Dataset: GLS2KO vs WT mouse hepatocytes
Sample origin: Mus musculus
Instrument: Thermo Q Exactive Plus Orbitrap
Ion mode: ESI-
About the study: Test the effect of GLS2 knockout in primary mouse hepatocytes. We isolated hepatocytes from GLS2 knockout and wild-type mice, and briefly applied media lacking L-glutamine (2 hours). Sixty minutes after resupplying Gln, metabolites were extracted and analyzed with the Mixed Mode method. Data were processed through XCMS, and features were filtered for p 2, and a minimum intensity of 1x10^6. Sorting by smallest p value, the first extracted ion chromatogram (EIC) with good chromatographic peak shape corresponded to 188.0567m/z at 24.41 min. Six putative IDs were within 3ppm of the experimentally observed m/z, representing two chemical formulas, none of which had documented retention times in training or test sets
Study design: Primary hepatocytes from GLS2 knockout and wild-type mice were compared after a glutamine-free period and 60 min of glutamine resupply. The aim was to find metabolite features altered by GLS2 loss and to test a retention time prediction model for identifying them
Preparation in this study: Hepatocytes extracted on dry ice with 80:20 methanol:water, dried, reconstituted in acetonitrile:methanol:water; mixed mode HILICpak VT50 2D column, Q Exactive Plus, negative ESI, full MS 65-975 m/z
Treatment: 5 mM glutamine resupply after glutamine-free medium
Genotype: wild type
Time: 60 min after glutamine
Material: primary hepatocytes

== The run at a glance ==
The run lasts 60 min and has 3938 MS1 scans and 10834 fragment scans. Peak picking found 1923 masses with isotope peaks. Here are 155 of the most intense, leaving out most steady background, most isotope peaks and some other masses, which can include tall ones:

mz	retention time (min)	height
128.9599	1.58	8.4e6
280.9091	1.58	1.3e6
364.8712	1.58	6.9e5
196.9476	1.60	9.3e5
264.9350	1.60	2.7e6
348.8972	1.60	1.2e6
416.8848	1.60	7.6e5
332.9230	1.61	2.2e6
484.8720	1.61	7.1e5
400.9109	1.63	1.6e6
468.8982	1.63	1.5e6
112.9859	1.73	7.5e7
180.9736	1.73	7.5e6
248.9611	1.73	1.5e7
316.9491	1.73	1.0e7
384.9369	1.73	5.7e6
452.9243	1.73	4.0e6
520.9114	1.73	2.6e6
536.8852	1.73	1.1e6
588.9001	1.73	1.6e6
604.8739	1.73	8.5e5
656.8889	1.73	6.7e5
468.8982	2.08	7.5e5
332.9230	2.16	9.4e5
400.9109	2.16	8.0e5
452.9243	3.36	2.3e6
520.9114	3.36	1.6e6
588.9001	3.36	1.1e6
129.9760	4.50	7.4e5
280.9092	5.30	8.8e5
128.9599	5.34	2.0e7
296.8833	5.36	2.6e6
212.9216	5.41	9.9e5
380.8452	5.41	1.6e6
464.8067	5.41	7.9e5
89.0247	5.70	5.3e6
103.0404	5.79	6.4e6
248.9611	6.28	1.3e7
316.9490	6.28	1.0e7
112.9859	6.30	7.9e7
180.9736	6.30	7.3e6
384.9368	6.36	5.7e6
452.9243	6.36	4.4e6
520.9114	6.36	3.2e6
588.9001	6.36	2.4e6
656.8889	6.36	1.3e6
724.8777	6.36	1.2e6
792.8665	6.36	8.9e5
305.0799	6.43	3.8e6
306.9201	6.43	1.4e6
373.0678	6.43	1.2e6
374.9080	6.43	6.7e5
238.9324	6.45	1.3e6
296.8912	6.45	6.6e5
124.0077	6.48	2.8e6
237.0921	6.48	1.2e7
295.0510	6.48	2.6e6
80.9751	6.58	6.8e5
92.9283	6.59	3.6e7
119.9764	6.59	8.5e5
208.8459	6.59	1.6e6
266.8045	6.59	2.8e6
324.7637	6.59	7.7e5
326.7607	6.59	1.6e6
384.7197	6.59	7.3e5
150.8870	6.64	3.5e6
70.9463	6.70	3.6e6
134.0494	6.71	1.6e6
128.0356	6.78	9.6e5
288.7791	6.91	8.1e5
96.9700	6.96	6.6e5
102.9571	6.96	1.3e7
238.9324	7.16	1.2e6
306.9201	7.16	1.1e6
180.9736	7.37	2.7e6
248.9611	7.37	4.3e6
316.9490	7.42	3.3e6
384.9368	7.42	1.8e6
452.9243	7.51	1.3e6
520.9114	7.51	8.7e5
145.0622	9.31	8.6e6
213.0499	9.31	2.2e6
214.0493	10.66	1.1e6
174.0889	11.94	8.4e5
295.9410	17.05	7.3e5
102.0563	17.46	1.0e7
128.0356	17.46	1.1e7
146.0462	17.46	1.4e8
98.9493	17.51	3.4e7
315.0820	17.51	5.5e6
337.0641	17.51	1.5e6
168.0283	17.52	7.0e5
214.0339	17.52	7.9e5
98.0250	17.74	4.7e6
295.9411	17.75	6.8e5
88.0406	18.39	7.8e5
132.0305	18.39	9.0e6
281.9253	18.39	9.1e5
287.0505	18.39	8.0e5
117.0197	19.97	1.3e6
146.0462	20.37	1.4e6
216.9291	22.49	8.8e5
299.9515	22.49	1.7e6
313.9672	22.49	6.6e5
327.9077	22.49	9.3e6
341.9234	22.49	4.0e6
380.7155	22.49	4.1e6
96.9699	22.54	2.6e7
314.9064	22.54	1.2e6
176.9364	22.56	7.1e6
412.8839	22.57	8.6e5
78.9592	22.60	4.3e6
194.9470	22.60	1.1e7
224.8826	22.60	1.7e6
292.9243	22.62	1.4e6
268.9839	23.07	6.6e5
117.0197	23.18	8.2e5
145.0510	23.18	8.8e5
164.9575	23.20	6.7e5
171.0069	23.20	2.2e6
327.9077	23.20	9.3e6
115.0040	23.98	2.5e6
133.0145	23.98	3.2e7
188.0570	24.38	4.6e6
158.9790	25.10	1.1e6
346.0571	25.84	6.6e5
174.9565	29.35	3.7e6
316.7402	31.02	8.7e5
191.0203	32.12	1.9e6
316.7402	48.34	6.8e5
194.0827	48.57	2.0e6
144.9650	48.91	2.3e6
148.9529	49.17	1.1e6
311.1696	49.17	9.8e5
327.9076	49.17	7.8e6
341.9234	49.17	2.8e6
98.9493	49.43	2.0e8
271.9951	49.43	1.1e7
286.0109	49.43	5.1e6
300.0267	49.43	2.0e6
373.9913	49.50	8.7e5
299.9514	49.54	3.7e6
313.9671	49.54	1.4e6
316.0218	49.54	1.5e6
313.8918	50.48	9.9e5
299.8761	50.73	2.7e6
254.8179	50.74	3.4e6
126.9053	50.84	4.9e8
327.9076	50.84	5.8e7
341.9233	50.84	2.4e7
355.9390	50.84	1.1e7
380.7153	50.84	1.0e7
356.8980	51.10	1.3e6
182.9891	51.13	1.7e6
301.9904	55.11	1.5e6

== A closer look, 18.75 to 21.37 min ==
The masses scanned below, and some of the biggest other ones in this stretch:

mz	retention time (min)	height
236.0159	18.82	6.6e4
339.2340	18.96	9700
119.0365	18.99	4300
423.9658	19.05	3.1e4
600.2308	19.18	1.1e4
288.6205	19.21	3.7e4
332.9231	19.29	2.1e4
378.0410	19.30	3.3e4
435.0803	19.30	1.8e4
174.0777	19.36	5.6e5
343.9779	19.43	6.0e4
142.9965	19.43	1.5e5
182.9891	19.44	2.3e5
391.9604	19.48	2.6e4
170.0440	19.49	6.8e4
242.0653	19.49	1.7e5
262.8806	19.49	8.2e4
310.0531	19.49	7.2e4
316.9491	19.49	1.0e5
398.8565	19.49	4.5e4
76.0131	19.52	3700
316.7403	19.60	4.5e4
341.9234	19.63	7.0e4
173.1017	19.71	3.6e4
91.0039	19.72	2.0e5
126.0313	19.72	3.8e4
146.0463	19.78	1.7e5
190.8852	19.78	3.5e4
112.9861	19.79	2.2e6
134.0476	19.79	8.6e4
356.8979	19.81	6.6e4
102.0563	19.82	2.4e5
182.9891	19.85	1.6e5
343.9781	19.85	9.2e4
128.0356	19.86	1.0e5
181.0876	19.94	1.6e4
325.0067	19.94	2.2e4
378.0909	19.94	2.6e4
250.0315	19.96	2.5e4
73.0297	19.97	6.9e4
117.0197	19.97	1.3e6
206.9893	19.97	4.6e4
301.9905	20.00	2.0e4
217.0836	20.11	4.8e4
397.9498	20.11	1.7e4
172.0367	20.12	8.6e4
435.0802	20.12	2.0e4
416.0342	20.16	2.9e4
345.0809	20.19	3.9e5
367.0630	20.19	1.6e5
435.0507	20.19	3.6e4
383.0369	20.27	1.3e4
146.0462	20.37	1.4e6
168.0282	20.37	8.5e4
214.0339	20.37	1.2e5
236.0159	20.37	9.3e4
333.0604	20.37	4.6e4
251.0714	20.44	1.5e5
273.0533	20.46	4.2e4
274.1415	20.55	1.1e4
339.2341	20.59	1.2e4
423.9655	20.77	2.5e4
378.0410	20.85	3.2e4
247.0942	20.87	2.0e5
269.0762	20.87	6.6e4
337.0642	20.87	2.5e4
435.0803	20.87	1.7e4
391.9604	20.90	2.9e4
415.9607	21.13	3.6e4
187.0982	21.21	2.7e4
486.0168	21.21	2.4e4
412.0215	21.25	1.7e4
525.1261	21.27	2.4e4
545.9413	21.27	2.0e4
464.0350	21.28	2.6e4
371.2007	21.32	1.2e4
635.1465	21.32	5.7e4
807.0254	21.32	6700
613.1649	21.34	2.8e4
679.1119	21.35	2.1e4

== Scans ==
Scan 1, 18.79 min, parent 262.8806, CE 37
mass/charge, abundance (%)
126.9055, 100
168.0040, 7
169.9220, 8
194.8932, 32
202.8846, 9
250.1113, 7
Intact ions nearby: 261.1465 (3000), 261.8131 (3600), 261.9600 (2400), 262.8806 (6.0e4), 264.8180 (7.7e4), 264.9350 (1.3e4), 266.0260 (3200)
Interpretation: Likely inorganic or metal-containing ion.

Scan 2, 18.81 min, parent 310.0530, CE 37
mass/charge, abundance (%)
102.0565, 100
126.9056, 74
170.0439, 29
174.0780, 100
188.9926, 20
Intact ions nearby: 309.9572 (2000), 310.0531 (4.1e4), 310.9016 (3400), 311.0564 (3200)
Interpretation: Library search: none. No confident formula.

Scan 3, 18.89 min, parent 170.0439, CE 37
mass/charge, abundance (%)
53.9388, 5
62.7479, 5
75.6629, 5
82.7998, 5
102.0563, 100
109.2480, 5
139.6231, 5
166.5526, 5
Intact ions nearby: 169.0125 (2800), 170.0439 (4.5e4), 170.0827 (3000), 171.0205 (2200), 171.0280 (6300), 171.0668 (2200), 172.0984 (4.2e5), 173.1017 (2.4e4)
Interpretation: Best ion formula, uncertain: C5H9NNaO4-. Another ion of the same compound would help confirm this.
Assigned peaks: 102.0563: C4H8NO2- loss of CHNaO2

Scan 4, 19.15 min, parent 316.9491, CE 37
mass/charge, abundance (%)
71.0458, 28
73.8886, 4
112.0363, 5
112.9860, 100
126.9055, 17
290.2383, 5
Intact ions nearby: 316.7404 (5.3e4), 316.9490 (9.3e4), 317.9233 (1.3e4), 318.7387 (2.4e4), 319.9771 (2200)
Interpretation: Likely inorganic or metal-containing ion.

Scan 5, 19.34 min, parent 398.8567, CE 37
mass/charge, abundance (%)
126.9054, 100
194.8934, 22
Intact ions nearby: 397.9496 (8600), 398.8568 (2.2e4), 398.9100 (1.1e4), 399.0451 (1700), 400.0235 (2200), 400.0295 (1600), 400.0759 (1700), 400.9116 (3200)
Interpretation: Likely inorganic or metal-containing ion.

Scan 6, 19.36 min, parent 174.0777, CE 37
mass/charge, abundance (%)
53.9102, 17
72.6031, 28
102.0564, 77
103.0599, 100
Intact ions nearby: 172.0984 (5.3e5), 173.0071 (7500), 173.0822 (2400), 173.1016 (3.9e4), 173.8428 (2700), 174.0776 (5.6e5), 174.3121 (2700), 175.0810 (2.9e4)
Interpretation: Likely formula C7H13NO4 ([M-H]-, ion C7H12NO4-). Some main peaks are unassigned, so the spectrum may be mixed.

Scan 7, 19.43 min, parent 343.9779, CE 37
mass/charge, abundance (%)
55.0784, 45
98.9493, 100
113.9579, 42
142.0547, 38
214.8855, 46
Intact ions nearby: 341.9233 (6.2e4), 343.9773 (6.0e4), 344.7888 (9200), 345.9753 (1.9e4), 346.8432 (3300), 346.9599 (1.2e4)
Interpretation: Likely inorganic or metal-containing ion.

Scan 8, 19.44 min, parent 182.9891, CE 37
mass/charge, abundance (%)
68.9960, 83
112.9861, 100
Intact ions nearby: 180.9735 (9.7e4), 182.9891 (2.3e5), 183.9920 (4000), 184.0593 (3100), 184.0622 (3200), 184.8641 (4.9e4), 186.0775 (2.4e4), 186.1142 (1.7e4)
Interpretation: The ion is C3HF6O2-. A better scan would help confirm this.
Assigned peaks: 68.9960: CF3- loss of C2HF3O2; 112.9861: C2F3O2- loss of CHF3

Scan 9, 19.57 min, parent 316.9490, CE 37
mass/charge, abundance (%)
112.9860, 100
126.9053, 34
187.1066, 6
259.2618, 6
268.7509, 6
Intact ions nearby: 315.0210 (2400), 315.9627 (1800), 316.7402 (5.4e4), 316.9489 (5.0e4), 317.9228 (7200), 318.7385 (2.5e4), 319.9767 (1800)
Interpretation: Likely inorganic or metal-containing ion. The spectrum may be mixed.

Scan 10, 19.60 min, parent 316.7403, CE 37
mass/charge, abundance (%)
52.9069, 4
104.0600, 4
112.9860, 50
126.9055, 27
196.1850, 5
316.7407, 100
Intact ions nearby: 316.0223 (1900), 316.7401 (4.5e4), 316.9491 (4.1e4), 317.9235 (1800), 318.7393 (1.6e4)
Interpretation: Likely inorganic or metal-containing ion.

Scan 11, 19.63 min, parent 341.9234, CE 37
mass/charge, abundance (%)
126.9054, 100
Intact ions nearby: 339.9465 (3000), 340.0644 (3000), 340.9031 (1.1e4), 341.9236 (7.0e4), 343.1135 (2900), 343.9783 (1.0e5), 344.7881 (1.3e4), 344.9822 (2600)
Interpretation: Likely inorganic or metal-containing ion.

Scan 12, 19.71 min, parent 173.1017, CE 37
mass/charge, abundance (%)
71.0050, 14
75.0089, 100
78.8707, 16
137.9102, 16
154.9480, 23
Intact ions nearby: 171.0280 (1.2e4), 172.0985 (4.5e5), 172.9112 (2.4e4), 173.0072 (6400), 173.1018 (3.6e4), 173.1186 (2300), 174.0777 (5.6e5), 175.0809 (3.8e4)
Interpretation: Likely formula C8H15NO3 ([M-H]-, ion C8H14NO3-). The selected precursor is its M+1 isotope peak.

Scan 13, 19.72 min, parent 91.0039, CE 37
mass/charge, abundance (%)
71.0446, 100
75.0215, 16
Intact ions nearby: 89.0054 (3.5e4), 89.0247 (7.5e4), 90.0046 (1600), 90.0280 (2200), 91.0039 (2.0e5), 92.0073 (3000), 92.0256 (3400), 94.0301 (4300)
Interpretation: Best ion formula, uncertain: C2H3O4-. A better scan would help confirm this. Some main peaks are unassigned, so the spectrum may be mixed.

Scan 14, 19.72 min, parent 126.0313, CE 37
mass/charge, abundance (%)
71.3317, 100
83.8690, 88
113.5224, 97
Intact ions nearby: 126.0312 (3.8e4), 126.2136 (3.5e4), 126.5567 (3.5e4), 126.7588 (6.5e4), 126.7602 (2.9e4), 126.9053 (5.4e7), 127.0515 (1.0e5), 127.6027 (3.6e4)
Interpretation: The ion is C4H4N3O2-. A better scan would help confirm this. Some main peaks are unassigned, so the spectrum may be mixed. The spectrum may be mixed.

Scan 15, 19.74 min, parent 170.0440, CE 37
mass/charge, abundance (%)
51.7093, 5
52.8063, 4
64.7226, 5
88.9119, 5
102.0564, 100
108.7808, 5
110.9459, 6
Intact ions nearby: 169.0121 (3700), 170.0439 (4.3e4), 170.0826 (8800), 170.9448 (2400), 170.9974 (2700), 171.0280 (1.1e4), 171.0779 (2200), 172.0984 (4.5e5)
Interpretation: The ion is C5H9NNaO4-. Another ion of the same compound would help confirm this.
Assigned peaks: 102.0564: C4H8NO2- loss of CHNaO2

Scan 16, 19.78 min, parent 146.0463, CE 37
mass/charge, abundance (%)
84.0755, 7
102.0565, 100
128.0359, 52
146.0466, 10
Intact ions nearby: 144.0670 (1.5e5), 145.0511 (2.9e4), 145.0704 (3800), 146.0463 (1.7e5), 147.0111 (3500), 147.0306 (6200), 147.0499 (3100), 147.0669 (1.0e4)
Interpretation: [M-H]- of C5H9NO4; a weak lead is glutamic acid, NC(CCC(=O)O)C(=O)O or something close to it.
Assigned peaks: 102.0565: C4H8NO2- loss of CO2; 128.0359: C5H6NO3- loss of H2O; 146.0466: C5H8NO4- precursor
Structure candidates for C5H9NO4 [M-H]-, most likely first: glutamic acid, NC(CCC(=O)O)C(=O)O: 0.43; threo-beta-Methylaspartic acid, CC(C(=O)O)C(N)C(=O)O: 0.13; 3-Aminopentanedioic acid, NC(CC(=O)O)CC(=O)O: 0.11; something else: 0.33

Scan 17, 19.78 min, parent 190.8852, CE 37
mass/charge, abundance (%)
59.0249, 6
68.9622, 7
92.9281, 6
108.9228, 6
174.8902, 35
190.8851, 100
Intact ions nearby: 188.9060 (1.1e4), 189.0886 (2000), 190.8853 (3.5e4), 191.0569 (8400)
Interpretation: Likely inorganic or metal-containing ion.

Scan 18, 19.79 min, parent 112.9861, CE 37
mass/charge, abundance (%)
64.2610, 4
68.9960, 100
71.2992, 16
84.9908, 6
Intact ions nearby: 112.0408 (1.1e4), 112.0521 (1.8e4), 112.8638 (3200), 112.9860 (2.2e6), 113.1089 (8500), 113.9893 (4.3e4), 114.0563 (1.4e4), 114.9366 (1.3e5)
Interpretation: Likely formula C2HF3O2 ([M-H]-, ion C2F3O2-).
Assigned peaks: 68.9960: CF3- loss of CO2; 84.9908: CF3O- loss of CO
Structure candidates for C2HF3O2 [M-H]-, most likely first: Trifluoroacetic acid, O=C(O)C(F)(F)F: 0.48; 2,2-difluoro-2-hydroxyacetyl fluoride, O=C(F)C(O)(F)F: 0.14; fluoro 2,2-difluoroacetate, O=C(OF)C(F)F: 0.03; something else: 0.35

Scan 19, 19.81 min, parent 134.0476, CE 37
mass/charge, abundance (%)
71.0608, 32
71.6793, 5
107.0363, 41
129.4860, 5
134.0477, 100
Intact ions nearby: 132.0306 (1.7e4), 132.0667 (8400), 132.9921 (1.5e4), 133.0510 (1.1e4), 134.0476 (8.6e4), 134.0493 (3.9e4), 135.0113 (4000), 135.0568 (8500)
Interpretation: The ion is C5H4N5-. A better scan would help confirm this.

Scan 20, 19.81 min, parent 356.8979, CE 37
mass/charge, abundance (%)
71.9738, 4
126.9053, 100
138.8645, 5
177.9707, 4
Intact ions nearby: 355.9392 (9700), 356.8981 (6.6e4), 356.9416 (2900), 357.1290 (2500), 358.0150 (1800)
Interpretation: Likely inorganic or metal-containing ion.

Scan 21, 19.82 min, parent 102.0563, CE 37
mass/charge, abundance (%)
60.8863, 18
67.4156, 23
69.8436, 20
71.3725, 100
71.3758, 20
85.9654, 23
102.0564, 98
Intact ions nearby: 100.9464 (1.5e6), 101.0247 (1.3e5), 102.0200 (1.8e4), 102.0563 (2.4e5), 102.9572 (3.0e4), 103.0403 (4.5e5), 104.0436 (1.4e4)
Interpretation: The ion is C4H8NO2-. A better scan would help confirm this. Some main peaks are unassigned, so the spectrum may be mixed.

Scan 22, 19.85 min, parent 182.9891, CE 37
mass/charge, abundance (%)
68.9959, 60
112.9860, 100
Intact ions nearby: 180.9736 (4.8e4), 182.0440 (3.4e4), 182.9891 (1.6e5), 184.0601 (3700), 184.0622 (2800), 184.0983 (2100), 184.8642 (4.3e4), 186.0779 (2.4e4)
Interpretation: The ion is C3HF6O2-. A better scan would help confirm this.
Assigned peaks: 68.9959: CF3- loss of C2HF3O2; 112.9860: C2F3O2- loss of CHF3

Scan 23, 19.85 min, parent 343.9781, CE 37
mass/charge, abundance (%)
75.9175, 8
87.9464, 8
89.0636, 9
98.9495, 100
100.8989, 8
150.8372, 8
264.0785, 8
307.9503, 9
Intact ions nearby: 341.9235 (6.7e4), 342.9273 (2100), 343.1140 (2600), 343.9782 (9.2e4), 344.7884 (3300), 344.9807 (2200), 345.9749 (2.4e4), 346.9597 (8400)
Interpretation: Likely inorganic or metal-containing ion.

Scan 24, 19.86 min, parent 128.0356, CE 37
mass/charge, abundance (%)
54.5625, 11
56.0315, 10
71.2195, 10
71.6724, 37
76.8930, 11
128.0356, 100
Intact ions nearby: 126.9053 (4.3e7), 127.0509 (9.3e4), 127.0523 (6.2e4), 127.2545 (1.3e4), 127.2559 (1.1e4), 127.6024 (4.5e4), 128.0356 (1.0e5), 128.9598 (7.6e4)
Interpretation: Best ion formula, uncertain: C5H6NO3-. Another ion of the same compound would help confirm this.

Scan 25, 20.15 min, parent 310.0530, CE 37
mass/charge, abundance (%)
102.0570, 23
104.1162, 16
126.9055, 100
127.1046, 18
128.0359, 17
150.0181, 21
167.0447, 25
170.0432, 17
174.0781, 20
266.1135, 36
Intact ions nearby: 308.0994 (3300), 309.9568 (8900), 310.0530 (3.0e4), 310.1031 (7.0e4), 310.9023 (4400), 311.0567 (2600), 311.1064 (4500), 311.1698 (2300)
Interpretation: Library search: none. No confident formula. The spectrum may be mixed.

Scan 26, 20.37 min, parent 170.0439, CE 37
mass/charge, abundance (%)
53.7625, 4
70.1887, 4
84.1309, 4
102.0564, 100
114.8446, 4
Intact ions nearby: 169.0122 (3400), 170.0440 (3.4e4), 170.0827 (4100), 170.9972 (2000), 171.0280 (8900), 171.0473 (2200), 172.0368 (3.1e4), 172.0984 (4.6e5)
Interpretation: The ion is C5H9NNaO4-. Another ion of the same compound would help confirm this.
Assigned peaks: 102.0564: C4H8NO2- loss of CHNaO2

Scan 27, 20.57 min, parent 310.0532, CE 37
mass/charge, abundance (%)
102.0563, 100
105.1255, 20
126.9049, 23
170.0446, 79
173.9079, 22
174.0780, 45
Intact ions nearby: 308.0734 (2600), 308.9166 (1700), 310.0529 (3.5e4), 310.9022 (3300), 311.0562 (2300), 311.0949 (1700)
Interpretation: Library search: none. No confident formula.

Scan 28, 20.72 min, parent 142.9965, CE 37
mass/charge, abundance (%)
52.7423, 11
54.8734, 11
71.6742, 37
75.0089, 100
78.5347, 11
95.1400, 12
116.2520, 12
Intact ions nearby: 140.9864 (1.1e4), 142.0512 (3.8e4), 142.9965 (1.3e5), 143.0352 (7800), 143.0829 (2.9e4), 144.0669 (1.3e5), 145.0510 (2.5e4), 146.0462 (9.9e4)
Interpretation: Best ion formula, uncertain: C3H4NaO5-. Another ion of the same compound would help confirm this.
Assigned peaks: 75.0089: C2H3O3- loss of CHNaO2

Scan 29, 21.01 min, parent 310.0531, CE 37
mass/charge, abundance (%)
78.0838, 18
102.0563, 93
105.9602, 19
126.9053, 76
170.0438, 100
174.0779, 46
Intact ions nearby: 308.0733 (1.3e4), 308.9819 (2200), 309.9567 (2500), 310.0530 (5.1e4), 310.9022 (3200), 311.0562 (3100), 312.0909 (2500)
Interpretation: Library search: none. No confident formula.

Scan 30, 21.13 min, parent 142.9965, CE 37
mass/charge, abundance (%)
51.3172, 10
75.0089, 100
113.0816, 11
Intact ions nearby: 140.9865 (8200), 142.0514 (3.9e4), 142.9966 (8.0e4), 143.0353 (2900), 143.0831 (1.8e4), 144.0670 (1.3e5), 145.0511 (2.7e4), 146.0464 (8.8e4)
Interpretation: Best ion formula, uncertain: C3H4NaO5-. Another ion of the same compound would help confirm this.
Assigned peaks: 75.0089: C2H3O3- loss of CHNaO2

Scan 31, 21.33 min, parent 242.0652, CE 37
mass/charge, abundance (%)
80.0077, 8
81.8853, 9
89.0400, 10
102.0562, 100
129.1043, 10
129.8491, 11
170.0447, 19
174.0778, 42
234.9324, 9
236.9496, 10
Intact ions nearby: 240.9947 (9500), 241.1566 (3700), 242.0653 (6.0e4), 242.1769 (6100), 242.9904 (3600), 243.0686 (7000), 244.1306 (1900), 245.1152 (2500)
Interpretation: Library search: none. No confident formula.

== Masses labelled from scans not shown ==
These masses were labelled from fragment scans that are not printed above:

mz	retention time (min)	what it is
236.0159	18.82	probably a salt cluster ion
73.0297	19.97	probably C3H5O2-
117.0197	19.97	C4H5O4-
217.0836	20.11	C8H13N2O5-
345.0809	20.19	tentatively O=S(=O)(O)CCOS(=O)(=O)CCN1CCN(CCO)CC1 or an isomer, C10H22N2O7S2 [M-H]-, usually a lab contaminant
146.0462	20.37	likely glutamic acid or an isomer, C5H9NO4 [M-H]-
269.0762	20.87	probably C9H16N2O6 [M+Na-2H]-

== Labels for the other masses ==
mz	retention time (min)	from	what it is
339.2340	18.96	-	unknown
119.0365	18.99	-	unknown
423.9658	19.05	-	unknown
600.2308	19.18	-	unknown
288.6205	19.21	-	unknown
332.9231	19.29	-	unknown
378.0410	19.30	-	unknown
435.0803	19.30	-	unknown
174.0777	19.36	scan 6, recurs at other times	probably C7H13NO4 [M-H]- (the spectrum may be mixed) (perhaps background, or a peak's tail)
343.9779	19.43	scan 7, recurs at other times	probably an inorganic or metal-containing ion (perhaps background, or a peak's tail)
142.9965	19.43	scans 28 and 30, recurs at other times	tentatively C3H4NaO5- (perhaps background, or a peak's tail)
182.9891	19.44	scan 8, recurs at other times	probably C3HF6O2- (perhaps background, or a peak's tail)
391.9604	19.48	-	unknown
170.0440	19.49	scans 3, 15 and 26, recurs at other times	tentatively C5H9NNaO4- (perhaps background, or a peak's tail)
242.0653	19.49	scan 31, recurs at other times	unknown (perhaps background, or a peak's tail)
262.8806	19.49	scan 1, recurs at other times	probably an inorganic or metal-containing ion (perhaps background, or a peak's tail)
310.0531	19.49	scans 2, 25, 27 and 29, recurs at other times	unknown (perhaps background, or a peak's tail)
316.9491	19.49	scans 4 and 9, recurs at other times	probably an inorganic or metal-containing ion (perhaps background, or a peak's tail)
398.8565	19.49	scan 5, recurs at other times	probably an inorganic or metal-containing ion (perhaps background, or a peak's tail)
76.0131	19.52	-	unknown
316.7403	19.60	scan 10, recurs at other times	probably an inorganic or metal-containing ion (perhaps background, or a peak's tail)
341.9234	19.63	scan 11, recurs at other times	probably an inorganic or metal-containing ion (perhaps background, or a peak's tail)
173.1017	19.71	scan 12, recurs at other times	perhaps an isotope peak of C8H14NO3- (perhaps background, or a peak's tail)
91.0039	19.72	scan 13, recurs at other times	tentatively C2H3O4- (the spectrum may be mixed) (perhaps background, or a peak's tail)
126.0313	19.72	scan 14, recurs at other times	probably C4H4N3O2- (the spectrum may be mixed) (perhaps background, or a peak's tail)
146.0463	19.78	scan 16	tentatively glutamic acid or an isomer, C5H9NO4 [M-H]-
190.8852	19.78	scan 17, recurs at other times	probably an inorganic or metal-containing ion (perhaps background, or a peak's tail)
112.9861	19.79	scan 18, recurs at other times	probably C2HF3O2 [M-H]- (perhaps background, or a peak's tail)
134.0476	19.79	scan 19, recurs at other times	probably C5H4N5- (perhaps background, or a peak's tail)
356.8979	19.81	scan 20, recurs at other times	probably an inorganic or metal-containing ion (perhaps background, or a peak's tail)
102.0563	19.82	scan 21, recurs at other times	probably C4H8NO2- (the spectrum may be mixed) (perhaps background, or a peak's tail)
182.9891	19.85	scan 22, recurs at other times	probably C3HF6O2- (perhaps background, or a peak's tail)
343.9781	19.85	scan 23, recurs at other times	probably an inorganic or metal-containing ion (perhaps background, or a peak's tail)
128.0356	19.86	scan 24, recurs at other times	tentatively C5H6NO3- (perhaps background, or a peak's tail)
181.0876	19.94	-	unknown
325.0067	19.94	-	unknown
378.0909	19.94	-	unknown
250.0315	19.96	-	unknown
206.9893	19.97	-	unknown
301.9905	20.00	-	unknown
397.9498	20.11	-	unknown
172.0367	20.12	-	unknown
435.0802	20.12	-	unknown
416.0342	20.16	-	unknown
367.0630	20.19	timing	probably [M+Na-2H]- of the molecule that gives 345.0809 (tentatively O=S(=O)(O)CCOS(=O)(=O)CCN1CCN(CCO)CC1 or an isomer), usually a lab contaminant
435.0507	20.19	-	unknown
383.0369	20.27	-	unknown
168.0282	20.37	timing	probably [M+Na-2H]- of the molecule that gives 146.0462 (likely glutamic acid or an isomer)
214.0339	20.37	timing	probably [M-H+HCOONa]- of the molecule that gives 146.0462 (likely glutamic acid or an isomer)
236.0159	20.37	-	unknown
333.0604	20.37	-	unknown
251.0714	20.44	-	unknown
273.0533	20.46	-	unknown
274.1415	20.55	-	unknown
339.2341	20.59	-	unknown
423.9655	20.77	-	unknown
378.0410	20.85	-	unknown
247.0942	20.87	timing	probably [M-H]- of the molecule that gives 269.0762 (C9H16N2O6)
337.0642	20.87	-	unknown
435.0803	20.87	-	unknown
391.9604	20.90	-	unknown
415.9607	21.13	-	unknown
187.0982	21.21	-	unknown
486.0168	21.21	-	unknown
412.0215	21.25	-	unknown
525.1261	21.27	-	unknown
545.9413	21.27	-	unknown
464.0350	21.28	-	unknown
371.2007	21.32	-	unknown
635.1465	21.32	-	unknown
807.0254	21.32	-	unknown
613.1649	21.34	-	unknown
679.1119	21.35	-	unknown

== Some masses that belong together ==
- At 20.19 min, 2 masses probably come from one molecule, tentatively O=S(=O)(O)CCOS(=O)(=O)CCN1CCN(CCO)CC1 or an isomer (C10H22N2O7S2), usually a lab contaminant: 345.0809 [M-H]- and 367.0630 [M+Na-2H]-.
- At 20.37 min, 3 masses probably come from one molecule, likely glutamic acid or an isomer (C5H9NO4): 146.0462 [M-H]-, 168.0282 [M+Na-2H]- and 214.0339 [M-H+HCOONa]-.
- At 20.87 min, 2 masses probably come from one molecule, C9H16N2O6: 269.0762 [M+Na-2H]- and 247.0942 [M-H]-.